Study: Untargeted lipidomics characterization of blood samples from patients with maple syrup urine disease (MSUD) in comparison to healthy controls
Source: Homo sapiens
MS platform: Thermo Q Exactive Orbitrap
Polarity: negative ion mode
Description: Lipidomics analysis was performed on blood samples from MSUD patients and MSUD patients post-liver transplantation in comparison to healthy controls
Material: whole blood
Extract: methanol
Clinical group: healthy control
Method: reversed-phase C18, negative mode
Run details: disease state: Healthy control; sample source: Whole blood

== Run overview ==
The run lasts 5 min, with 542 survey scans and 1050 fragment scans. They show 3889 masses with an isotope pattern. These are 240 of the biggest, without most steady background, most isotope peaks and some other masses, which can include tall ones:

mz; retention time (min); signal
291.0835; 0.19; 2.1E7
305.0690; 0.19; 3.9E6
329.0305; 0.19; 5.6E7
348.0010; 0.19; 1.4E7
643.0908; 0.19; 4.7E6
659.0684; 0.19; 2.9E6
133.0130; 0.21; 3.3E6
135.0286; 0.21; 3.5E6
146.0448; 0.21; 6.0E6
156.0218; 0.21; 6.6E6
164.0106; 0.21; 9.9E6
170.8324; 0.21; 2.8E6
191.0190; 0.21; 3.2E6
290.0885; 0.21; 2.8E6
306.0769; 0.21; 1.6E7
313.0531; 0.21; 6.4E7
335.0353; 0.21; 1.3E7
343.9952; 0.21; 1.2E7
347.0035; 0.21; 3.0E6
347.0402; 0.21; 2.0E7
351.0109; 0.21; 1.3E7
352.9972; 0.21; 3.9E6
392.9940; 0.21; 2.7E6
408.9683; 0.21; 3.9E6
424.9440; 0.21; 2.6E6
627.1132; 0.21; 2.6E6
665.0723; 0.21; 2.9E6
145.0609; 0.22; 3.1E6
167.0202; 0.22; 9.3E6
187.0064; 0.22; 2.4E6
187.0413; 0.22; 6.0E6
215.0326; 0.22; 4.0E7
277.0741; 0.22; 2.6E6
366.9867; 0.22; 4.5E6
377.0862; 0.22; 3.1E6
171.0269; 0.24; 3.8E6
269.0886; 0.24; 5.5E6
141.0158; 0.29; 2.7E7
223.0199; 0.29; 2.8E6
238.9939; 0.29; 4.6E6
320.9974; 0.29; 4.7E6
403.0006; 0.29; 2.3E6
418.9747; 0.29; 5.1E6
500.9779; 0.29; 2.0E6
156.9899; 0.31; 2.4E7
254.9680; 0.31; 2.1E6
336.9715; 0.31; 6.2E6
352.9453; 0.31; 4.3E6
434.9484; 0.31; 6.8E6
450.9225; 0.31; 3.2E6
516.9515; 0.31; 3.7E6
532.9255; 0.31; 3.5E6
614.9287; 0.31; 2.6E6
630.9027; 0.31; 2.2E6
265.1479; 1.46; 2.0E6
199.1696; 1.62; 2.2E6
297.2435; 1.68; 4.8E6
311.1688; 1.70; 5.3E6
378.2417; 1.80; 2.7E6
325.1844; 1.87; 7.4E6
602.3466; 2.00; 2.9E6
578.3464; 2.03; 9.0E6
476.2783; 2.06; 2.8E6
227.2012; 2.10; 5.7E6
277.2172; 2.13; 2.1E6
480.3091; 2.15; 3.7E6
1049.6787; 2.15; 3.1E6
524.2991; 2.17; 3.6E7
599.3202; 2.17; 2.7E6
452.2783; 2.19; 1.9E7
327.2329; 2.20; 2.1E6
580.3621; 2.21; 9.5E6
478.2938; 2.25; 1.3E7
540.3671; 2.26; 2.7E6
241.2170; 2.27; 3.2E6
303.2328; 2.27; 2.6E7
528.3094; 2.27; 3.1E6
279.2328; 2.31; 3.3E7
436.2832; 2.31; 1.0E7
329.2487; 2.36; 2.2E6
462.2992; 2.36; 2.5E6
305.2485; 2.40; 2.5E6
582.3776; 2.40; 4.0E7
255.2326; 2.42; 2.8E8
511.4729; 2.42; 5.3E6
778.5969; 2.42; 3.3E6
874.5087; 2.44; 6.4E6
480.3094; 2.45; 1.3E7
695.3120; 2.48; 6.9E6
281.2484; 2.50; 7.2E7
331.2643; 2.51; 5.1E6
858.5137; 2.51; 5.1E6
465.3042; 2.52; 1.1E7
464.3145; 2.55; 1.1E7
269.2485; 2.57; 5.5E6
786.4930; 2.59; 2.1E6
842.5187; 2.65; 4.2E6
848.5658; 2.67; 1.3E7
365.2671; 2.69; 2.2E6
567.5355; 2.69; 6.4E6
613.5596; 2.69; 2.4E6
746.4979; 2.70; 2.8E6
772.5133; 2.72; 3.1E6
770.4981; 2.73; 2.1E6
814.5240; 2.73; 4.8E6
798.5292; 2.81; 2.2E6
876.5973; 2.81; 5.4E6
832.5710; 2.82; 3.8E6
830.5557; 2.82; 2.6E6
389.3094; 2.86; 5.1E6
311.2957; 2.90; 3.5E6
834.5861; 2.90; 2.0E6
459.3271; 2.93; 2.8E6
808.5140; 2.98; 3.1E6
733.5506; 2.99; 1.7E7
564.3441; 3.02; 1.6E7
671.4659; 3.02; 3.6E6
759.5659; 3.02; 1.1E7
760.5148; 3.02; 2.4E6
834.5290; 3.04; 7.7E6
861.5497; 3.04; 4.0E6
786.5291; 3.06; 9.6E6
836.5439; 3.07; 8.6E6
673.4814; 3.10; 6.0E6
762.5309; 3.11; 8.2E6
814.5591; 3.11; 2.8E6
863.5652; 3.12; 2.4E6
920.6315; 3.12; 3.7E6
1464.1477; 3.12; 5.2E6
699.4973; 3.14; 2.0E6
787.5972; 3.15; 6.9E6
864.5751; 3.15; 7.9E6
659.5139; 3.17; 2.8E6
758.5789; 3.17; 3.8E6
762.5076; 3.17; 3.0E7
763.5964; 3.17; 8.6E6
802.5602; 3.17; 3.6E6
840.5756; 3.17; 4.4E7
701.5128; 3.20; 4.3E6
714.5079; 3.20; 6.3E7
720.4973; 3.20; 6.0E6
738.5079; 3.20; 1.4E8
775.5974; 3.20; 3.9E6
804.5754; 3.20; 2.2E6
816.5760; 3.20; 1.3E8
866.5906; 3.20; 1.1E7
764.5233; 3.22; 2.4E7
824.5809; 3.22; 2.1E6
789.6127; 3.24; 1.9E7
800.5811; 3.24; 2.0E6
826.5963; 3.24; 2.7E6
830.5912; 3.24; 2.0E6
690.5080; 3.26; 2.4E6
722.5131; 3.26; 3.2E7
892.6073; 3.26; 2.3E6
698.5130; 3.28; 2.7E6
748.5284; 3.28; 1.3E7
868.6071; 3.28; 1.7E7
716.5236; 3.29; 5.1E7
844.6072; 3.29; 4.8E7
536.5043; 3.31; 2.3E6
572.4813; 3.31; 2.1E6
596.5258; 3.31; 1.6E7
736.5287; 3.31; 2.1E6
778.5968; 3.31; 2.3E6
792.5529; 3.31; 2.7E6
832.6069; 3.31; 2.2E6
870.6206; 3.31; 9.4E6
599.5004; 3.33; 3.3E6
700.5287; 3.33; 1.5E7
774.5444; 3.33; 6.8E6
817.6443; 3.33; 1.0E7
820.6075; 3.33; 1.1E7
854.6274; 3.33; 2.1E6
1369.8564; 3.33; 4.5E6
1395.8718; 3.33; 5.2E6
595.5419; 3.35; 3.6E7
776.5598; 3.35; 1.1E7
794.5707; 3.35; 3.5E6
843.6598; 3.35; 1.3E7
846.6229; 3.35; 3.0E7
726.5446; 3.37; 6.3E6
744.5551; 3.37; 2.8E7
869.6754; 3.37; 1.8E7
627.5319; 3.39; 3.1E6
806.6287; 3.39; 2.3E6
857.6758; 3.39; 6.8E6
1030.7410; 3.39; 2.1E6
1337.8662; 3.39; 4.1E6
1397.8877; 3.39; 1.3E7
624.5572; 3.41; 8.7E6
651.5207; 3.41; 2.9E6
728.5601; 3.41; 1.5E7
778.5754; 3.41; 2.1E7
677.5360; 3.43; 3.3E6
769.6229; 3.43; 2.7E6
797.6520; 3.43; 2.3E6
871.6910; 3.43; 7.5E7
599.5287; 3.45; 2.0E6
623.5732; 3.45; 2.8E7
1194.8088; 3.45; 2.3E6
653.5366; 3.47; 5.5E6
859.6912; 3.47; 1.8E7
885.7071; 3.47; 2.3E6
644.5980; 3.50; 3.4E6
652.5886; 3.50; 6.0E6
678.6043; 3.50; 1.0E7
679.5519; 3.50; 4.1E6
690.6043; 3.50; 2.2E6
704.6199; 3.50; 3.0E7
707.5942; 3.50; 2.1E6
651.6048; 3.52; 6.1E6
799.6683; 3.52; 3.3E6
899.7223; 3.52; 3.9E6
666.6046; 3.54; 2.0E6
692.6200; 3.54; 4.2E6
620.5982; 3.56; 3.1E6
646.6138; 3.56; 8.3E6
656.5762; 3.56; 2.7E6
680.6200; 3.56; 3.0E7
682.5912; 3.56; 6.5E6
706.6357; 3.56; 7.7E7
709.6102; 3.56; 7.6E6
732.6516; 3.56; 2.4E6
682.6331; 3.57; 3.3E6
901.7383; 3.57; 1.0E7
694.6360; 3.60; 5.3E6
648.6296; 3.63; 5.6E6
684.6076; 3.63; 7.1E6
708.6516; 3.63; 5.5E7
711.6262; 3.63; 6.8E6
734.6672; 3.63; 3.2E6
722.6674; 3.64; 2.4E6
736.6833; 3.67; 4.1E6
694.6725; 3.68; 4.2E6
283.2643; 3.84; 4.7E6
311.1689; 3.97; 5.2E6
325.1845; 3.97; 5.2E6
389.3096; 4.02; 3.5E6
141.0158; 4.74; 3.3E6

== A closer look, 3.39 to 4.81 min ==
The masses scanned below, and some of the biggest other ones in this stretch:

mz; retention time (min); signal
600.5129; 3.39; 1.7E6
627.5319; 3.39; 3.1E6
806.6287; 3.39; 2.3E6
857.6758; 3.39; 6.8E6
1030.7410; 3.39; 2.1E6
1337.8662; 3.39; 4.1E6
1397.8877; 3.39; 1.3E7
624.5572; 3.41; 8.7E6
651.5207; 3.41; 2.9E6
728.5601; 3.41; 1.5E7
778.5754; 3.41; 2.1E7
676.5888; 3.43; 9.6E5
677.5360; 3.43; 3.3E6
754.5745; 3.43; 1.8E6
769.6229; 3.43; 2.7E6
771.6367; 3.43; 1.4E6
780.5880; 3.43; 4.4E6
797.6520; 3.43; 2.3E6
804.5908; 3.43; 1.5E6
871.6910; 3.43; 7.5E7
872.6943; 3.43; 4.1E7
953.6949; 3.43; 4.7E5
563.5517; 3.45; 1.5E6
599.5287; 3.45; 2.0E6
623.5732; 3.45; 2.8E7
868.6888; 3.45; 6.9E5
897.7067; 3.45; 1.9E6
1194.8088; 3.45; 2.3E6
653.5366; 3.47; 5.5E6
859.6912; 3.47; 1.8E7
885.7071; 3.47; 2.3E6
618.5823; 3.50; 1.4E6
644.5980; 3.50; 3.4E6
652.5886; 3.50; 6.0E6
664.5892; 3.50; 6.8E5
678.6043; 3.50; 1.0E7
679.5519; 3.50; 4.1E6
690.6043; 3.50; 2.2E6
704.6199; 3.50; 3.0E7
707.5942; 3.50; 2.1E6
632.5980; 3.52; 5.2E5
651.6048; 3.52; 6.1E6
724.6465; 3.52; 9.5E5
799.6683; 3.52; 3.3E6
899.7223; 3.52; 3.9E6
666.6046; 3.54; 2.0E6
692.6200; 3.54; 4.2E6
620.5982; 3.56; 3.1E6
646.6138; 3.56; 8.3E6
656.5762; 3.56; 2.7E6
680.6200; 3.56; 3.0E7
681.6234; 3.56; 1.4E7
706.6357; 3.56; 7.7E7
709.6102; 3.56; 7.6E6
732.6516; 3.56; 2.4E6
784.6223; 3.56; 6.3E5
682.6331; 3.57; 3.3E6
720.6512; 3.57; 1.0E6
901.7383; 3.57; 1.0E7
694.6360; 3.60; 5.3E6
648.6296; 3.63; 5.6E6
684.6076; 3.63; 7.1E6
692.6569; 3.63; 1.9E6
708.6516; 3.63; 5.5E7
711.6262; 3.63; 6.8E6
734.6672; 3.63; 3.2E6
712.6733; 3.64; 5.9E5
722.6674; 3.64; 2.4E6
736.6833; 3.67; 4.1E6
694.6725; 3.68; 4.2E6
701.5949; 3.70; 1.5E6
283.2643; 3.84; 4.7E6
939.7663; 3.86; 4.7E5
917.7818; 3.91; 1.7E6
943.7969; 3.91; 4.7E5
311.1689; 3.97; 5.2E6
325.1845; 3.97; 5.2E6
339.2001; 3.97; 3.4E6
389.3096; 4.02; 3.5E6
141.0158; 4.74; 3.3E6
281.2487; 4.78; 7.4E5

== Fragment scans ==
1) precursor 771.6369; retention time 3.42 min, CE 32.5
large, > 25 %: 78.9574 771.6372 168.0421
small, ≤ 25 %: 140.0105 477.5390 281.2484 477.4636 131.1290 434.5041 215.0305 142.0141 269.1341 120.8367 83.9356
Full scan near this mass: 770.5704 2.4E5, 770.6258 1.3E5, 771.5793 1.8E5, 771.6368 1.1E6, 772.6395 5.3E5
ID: Ion formula probably C44H88N2O6P-.

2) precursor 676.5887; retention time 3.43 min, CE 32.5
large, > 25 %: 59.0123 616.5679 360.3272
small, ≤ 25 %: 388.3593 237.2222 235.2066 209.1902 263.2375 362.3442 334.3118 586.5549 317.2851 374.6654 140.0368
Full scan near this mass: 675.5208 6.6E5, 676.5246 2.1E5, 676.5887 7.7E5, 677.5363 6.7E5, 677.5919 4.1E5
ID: The ion is C42H78NO5-. Some main peaks are unassigned, so the spectrum may be mixed.

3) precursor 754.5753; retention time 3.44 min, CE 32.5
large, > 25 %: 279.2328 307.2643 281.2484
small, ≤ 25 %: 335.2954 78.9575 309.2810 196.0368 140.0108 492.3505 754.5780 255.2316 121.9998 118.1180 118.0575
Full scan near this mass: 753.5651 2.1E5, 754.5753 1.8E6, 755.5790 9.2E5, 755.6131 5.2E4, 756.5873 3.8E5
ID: Ion C43H81NO7P-, likely [M-H]- of C43H82NO7P; structure open. Likely class: Glycerophospholipids.
Peaks: 140.0108 = C2H7NO4P-; 196.0368 = C5H11NO5P-; 279.2328 = C18H31O2-; 281.2484 = C18H33O2-; 307.2643 = C20H35O2-; 335.2954 = C22H39O2-; 754.5780 = precursor

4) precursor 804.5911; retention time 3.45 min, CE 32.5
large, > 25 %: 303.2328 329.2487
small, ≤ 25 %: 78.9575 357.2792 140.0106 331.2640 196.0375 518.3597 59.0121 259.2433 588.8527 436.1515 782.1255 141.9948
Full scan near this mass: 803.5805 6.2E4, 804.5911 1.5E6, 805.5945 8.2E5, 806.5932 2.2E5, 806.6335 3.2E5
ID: Ion C47H83NO7P-, likely [M-H]- of C47H84NO7P; structure open.
Peaks: 140.0106 = C6H4O4-•; 196.0375 = C5H11NO5P-; 259.2433 = C19H31-; 303.2328 = C20H31O2-; 329.2487 = C22H33O2-; 331.2640 = C22H35O2-; 357.2792 = C24H37O2-; 518.3597 = C27H53NO6P-

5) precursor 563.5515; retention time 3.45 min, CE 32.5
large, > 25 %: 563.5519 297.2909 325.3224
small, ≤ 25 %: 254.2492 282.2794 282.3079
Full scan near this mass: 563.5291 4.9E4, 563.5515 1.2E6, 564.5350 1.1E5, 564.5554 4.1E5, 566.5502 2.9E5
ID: The ion is C36H71N2O2-.
Peaks: 254.2492 = C16H32NO-; 282.2794 = C18H36NO-; 297.2909 = C18H37N2O-; 325.3224 = C20H41N2O-; 563.5519 = precursor

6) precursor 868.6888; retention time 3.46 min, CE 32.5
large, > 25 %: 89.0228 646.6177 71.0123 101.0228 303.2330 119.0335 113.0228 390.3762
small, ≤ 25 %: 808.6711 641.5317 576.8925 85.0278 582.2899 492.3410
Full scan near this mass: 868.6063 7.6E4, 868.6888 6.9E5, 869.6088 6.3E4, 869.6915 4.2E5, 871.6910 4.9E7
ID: The ion is C50H94NO10-. A better scan would help confirm this. Some main peaks are unassigned, so the spectrum may be mixed.

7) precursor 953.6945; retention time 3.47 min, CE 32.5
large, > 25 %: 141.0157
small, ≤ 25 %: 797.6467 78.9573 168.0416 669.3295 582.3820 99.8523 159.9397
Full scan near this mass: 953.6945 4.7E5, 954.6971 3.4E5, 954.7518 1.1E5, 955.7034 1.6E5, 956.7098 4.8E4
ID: The ion is C51H99N2NaO10P-. Another ion of the same compound would help confirm this.
Peaks: 168.0416 = C8H8O4-•

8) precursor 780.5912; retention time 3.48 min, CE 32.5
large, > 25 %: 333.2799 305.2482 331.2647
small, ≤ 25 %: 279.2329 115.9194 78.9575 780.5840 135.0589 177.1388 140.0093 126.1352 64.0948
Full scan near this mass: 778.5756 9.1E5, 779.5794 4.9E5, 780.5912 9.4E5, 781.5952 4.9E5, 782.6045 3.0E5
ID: Ion C45H83NO7P-, likely [M-H]- of C45H84NO7P; structure open.
Peaks: 279.2329 = C18H31O2-; 305.2482 = C20H33O2-; 331.2647 = C22H35O2-; 333.2799 = C22H37O2-; 780.5840 = precursor

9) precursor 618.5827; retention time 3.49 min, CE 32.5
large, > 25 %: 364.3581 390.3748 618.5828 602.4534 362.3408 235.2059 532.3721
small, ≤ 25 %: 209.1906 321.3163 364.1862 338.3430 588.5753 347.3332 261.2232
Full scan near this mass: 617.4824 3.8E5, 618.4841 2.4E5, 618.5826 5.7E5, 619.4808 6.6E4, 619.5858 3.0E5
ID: Tentatively the lipid Cer 40:2;O2 (C40H77NO3, [M-H]-).

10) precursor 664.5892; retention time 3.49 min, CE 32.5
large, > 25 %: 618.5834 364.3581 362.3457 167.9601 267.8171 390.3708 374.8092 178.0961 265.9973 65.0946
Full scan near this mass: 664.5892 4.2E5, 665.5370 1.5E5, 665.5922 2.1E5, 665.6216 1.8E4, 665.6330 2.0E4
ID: Elutes with scan 9, and the two masses fit one molecule, C40H77NO3, as [M-H]- there and [M+HCOO]- here. The ion is then C41H78NO5-.

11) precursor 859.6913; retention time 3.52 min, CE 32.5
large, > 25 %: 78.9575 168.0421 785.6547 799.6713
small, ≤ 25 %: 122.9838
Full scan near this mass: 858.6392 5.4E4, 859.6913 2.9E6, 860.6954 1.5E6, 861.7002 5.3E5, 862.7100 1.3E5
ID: Level 3: SM 42:1;O2 | C47H95N2O6P | [M+HCOO]-.
Peaks: 168.0421 = C4H11NO4P-; 785.6547 = C45H90N2O6P- (C3H6O2 lost)

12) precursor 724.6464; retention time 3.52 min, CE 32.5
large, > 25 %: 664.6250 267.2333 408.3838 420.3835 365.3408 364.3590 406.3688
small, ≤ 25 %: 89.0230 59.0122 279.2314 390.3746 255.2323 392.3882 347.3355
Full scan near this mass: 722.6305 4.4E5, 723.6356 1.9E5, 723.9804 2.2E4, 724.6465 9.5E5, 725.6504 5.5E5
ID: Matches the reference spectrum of Cer 42:1;O3: C42H83NO4, ion [M+CH3COO]-. Only the total of carbons and double bonds is known.
Peaks: 255.2323 = C16H31O2-; 267.2333 = C17H31O2-; 390.3746 = C26H48NO-; 406.3688 = C26H48NO2-; 408.3838 = C26H50NO2-; 420.3835 = C27H50NO2-; 664.6250 = C42H82NO4- (C2H4O2 lost)

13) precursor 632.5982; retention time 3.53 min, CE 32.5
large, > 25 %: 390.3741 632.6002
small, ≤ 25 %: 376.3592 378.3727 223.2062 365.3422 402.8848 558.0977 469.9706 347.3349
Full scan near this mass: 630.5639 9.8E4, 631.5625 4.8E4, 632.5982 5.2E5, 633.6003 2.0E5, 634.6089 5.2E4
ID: Ion C41H78NO3-, likely [M-H]- of C41H79NO3; structure open. Likely class: Sphingolipids.
Peaks: 223.2062 = C15H27O-; 365.3422 = C24H45O2-; 378.3727 = C25H48NO-; 390.3741 = C26H48NO-; 632.6002 = precursor

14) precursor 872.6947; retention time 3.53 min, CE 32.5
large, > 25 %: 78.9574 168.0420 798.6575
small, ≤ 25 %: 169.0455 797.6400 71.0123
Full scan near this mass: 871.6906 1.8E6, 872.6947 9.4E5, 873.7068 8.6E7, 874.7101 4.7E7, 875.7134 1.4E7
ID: The ion is C49H96N2O8P-. The selected precursor is its M+1 isotope peak.

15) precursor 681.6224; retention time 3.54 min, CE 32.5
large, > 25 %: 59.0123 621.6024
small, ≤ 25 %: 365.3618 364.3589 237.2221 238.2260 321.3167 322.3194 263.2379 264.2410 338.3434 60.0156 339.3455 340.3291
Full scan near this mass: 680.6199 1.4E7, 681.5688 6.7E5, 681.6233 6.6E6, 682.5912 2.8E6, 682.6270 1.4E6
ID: The ion is C42H82NO5-. The selected precursor is its M+1 isotope peak.

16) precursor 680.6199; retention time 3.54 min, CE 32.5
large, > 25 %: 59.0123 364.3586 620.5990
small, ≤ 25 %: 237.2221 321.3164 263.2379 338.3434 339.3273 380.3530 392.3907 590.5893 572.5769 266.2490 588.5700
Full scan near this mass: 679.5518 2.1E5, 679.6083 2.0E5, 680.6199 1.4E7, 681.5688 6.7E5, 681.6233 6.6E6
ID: The ion is C42H82NO5-.
Peaks: 237.2221 = C16H29O-; 263.2379 = C18H31O-; 321.3164 = C22H41O-; 339.3273 = C22H43O2-; 364.3586 = C24H46NO-; 380.3530 = C24H46NO2-; 620.5990 = C40H78NO3- (C2H4O2 lost)

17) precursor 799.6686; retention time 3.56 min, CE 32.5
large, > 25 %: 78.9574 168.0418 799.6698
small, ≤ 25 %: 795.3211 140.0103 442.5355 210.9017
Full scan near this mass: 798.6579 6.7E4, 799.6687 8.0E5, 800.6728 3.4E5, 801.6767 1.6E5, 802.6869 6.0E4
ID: Ion formula probably C46H92N2O6P-. Another ion of the same compound would help confirm this. Some main peaks are unassigned, so the spectrum may be mixed.

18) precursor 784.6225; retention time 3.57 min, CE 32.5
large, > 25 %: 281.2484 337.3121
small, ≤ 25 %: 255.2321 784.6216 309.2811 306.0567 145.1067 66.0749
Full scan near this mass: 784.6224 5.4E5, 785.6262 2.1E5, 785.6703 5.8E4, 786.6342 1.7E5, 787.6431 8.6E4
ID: Tentatively the lipid PE O-40:2 (C45H88NO7P, [M-H]-).
Peaks: 255.2321 = C16H31O2-; 281.2484 = C18H33O2-; 784.6216 = precursor

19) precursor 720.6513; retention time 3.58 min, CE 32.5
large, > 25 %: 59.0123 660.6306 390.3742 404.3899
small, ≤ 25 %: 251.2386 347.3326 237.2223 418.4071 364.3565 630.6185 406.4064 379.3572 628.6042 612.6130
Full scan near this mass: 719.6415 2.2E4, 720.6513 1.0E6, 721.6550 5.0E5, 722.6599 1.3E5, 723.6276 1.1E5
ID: The ion is C45H86NO5-.
Peaks: 237.2223 = C16H29O-; 251.2386 = C17H31O-; 379.3572 = C25H47O2-; 390.3742 = C26H48NO-; 404.3899 = C27H50NO-; 628.6042 = C42H78NO2- (C3H8O3 lost); 630.6185 = C42H80NO2- (C3H6O3 lost); 660.6306 = C43H82NO3- (C2H4O2 lost)

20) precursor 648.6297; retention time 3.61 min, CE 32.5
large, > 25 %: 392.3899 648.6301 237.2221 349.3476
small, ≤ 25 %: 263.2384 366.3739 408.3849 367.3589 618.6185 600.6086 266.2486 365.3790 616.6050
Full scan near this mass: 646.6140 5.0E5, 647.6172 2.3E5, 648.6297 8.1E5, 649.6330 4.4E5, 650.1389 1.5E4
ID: Level 3: C42H83NO3 | [M-H]- | Cer 42:1;O2 or isomer.
Peaks: 237.2221 = C16H29O-; 263.2384 = C18H31O-; 266.2486 = C17H32NO-; 349.3476 = C24H45O-; 366.3739 = C24H48NO-; 392.3899 = C26H50NO-; 408.3849 = C26H50NO2-; 618.6185 = C41H80NO2- (CH2O lost); 648.6301 = precursor

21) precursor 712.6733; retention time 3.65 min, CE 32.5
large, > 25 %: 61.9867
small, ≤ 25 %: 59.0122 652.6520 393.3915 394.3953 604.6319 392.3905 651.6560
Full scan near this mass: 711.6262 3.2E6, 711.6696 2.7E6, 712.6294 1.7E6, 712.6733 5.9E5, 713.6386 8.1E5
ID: Ion formula probably C44H88NO5-. The selected precursor is its M+2 isotope peak. The spectrum may be mixed.

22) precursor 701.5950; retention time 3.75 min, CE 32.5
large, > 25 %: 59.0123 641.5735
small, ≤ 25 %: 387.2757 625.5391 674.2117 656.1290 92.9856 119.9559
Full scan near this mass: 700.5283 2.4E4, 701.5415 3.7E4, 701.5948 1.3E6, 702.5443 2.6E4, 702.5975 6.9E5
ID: Neutral losses: C2H4O2 to 641.5735. Ranked ion formulas (unconfirmed): C42H77N4O4- 0.11. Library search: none.

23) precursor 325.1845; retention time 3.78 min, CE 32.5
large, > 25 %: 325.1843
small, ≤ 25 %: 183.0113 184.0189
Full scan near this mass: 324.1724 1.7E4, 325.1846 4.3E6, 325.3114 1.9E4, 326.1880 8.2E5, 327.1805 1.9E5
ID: Ion C18H29O3S-, likely [M-H]- of C18H30O3S; structure open.
Structure candidates for C18H30O3S [M-H]-, most likely first: 15% 4-dodecan-3-ylbenzenesulfonic acid, CCCCCCCCCC(CC)c1ccc(S(=O)(=O)O)cc1; 12% 4-dodecan-6-ylbenzenesulfonic acid, CCCCCCC(CCCCC)c1ccc(S(=O)(=O)O)cc1; 6% 4-dodecan-2-ylbenzenesulfonic acid, CCCCCCCCCCC(C)c1ccc(S(=O)(=O)O)cc1; 5% Dodecylbenzenesulfonic acid, CCCCCCCCCCCCc1ccc(S(=O)(=O)O)cc1; 62% something else
Peaks: 183.0113 = C8H7O3S- (C10H22 lost); 325.1843 = precursor

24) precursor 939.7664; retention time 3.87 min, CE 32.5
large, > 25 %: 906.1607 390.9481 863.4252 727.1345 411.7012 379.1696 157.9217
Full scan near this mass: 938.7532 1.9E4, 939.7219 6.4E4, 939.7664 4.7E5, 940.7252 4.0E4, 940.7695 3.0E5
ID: Ion formula probably C59H103O8-. Some main peaks are unassigned, so the spectrum may be mixed.

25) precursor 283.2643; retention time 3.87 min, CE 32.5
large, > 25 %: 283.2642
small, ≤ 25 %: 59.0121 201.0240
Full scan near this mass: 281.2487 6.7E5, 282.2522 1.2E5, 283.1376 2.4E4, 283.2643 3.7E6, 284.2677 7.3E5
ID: Ion formula probably C18H35O2-. May be an in-source fragment.

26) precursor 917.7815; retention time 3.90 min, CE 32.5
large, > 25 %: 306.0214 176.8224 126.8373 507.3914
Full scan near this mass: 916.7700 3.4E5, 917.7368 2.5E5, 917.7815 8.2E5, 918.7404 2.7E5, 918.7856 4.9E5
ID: Ion formula probably C57H105O8-. Some main peaks are unassigned, so the spectrum may be mixed.

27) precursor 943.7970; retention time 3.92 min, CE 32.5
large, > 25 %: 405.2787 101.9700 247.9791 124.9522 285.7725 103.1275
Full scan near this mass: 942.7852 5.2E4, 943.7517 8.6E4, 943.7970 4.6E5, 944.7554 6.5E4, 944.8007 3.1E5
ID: Ion formula probably C59H107O8-.

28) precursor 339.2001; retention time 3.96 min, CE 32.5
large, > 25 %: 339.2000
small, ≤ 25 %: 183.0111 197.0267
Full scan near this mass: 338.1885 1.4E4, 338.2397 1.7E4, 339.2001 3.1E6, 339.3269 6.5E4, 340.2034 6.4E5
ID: Ion C19H31O3S-, likely [M-H]- of C19H32O3S; structure open.
Peaks: 183.0111 = C8H7O3S- (C11H24 lost); 197.0267 = C9H9O3S- (C10H22 lost); 339.2000 = precursor

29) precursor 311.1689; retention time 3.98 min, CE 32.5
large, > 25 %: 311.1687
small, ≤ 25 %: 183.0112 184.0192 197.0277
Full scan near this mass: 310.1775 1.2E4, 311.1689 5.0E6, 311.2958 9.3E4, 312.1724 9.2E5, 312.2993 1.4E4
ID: Ion C17H27O3S-, likely [M-H]- of C17H28O3S; structure open.
Structure candidates for C17H28O3S [M-H]-, most likely first: 13% 4-undecan-3-ylbenzenesulfonic acid, CCCCCCCCC(CC)c1ccc(S(=O)(=O)O)cc1; 11% 4-undecan-6-ylbenzenesulfonic acid, CCCCCC(CCCCC)c1ccc(S(=O)(=O)O)cc1; 7% C11-LAS, CCCCCCC(CCCC)c1ccc(S(=O)(=O)O)cc1; 7% 4-undecan-2-ylbenzenesulfonic acid, CCCCCCCCCC(C)c1ccc(S(=O)(=O)O)cc1; 62% something else
Peaks: 183.0112 = C8H7O3S- (C9H20 lost); 197.0277 = C9H9O3S- (C8H18 lost); 311.1687 = precursor

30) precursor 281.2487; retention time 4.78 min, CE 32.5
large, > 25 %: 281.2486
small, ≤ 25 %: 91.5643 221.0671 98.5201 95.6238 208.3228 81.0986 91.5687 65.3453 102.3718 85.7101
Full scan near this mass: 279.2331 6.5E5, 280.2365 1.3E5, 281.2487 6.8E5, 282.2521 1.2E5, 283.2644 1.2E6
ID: The ion is C18H33O2-. A better scan would help confirm this.

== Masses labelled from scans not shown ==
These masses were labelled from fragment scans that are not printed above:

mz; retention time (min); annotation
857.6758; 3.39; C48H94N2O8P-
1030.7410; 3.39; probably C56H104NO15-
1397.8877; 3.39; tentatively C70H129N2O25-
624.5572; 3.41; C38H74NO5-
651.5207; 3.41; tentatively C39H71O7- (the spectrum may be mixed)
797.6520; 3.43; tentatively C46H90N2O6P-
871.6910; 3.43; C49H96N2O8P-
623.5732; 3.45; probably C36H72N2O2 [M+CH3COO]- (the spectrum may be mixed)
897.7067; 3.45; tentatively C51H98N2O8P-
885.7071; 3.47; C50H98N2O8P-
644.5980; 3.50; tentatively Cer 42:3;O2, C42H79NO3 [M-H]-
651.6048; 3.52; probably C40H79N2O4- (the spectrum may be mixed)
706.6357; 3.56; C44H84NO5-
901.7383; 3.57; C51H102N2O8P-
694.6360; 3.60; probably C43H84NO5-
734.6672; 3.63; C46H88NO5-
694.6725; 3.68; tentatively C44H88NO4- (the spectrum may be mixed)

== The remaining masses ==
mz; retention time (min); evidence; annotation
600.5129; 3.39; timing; probably [M+Cl]- of the molecule that gives 624.5572 (C36H71NO3)
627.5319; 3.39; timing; probably [M+NO3]- of the molecule that gives 624.5572 (C36H71NO3)
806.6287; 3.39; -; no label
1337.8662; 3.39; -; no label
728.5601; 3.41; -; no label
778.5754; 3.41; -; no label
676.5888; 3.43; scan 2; probably C42H78NO5- (the spectrum may be mixed)
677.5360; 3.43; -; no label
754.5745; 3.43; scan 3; probably C43H82NO7P [M-H]-
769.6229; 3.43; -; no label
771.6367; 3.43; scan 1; tentatively C44H88N2O6P-
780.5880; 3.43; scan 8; probably C45H84NO7P [M-H]-
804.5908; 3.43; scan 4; probably C47H84NO7P [M-H]-
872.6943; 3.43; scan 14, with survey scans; probably an isotope peak of 871.6910
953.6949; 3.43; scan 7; probably C51H99N2NaO10P-
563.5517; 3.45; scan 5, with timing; probably [M-H]- of the molecule that gives 623.5732 (C36H72N2O2)
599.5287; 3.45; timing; probably [M+Cl]- of the molecule that gives 623.5732 (C36H72N2O2)
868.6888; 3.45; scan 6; probably C50H94NO10- (the spectrum may be mixed)
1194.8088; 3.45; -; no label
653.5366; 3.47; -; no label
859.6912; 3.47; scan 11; SM 42:1;O2, C47H95N2O6P [M+HCOO]-
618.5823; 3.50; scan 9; tentatively Cer 40:2;O2, C40H77NO3 [M-H]-
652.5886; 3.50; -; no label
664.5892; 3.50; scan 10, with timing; probably [M+HCOO]- of the molecule that gives 618.5823 (tentatively Cer 40:2;O2)
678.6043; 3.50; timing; probably [M+CH3COO]- of the molecule that gives 618.5823 (tentatively Cer 40:2;O2)
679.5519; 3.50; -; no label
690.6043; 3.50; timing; probably [M+HCOO]- of the molecule that gives 644.5980 (tentatively Cer 42:3;O2)
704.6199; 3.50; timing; probably [M+CH3COO]- of the molecule that gives 644.5980 (tentatively Cer 42:3;O2)
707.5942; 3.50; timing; probably [M+NO3]- of the molecule that gives 644.5980 (tentatively Cer 42:3;O2)
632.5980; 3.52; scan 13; probably C41H79NO3 [M-H]-
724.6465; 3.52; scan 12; putatively Cer 42:1;O3, C42H83NO4 [M+CH3COO]-
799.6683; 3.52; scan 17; tentatively C46H92N2O6P- (the spectrum may be mixed)
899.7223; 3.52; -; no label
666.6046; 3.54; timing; probably [M+HCOO]- of the molecule that gives 680.6200 (C40H79NO3)
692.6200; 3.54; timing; probably [M+HCOO]- of the molecule that gives 706.6357 (C42H81NO3)
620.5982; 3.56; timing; probably [M-H]- of the molecule that gives 680.6200 (C40H79NO3)
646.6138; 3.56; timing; probably [M-H]- of the molecule that gives 706.6357 (C42H81NO3)
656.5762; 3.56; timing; probably [M+Cl]- of the molecule that gives 680.6200 (C40H79NO3)
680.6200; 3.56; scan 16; C42H82NO5-, which with 620.5982, 666.6046 and 656.5762 fits [M+CH3COO]- of C40H79NO3
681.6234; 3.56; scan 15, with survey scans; probably an isotope peak of 680.6200
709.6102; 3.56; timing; probably [M+NO3]- of the molecule that gives 706.6357 (C42H81NO3)
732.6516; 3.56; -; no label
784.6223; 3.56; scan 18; tentatively PE O-40:2, C45H88NO7P [M-H]-
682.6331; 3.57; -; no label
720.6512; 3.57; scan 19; C45H86NO5-
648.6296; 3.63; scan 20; tentatively Cer 42:1;O2 or an isomer, C42H83NO3 [M-H]-
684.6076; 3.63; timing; probably [M+Cl]- of the molecule that gives 648.6296 (tentatively Cer 42:1;O2 or an isomer)
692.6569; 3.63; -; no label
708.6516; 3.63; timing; probably [M+CH3COO]- of the molecule that gives 648.6296 (tentatively Cer 42:1;O2 or an isomer)
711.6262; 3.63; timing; probably [M+NO3]- of the molecule that gives 648.6296 (tentatively Cer 42:1;O2 or an isomer)
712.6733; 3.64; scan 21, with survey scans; probably an isotope peak of 708.6516
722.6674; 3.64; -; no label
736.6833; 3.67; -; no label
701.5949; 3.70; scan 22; no label
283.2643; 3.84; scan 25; tentatively C18H35O2-
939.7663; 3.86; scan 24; tentatively C59H103O8- (the spectrum may be mixed)
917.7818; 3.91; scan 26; tentatively C57H105O8- (the spectrum may be mixed)
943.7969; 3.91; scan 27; tentatively C59H107O8-
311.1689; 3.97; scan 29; probably C17H28O3S [M-H]-
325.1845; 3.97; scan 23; probably C18H30O3S [M-H]-
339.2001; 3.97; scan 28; probably C19H32O3S [M-H]-
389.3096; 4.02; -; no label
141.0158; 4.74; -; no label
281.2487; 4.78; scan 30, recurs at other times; probably C18H33O2- (perhaps background, or a peak's tail)

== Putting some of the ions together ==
- At 3.41 min, 3 masses probably come from one molecule, C36H71NO3: 624.5572 [M+CH3COO]-, 600.5129 [M+Cl]- and 627.5319 [M+NO3]-.
- At 3.45 min, 3 masses probably come from one molecule, C36H72N2O2: 623.5732 [M+CH3COO]-, 563.5517 [M-H]- and 599.5287 [M+Cl]-.
- At 3.50 min, 3 masses probably come from one molecule, tentatively Cer 40:2;O2 (C40H77NO3): 618.5823 [M-H]-, 664.5892 [M+HCOO]- and 678.6043 [M+CH3COO]-.
- At 3.50 min, 4 masses probably come from one molecule, tentatively Cer 42:3;O2 (C42H79NO3): 644.5980 [M-H]-, 690.6043 [M+HCOO]-, 704.6199 [M+CH3COO]- and 707.5942 [M+NO3]-.
- At 3.56 min, 4 masses probably come from one molecule, C40H79NO3: 680.6200 [M+CH3COO]-, 620.5982 [M-H]-, 666.6046 [M+HCOO]- and 656.5762 [M+Cl]-.
- At 3.56 min, 4 masses probably come from one molecule, C42H81NO3: 706.6357 [M+CH3COO]-, 646.6138 [M-H]-, 692.6200 [M+HCOO]- and 709.6102 [M+NO3]-.
- At 3.63 min, 4 masses probably come from one molecule, tentatively Cer 42:1;O2 or an isomer (C42H83NO3): 648.6296 [M-H]-, 708.6516 [M+CH3COO]-, 684.6076 [M+Cl]- and 711.6262 [M+NO3]-.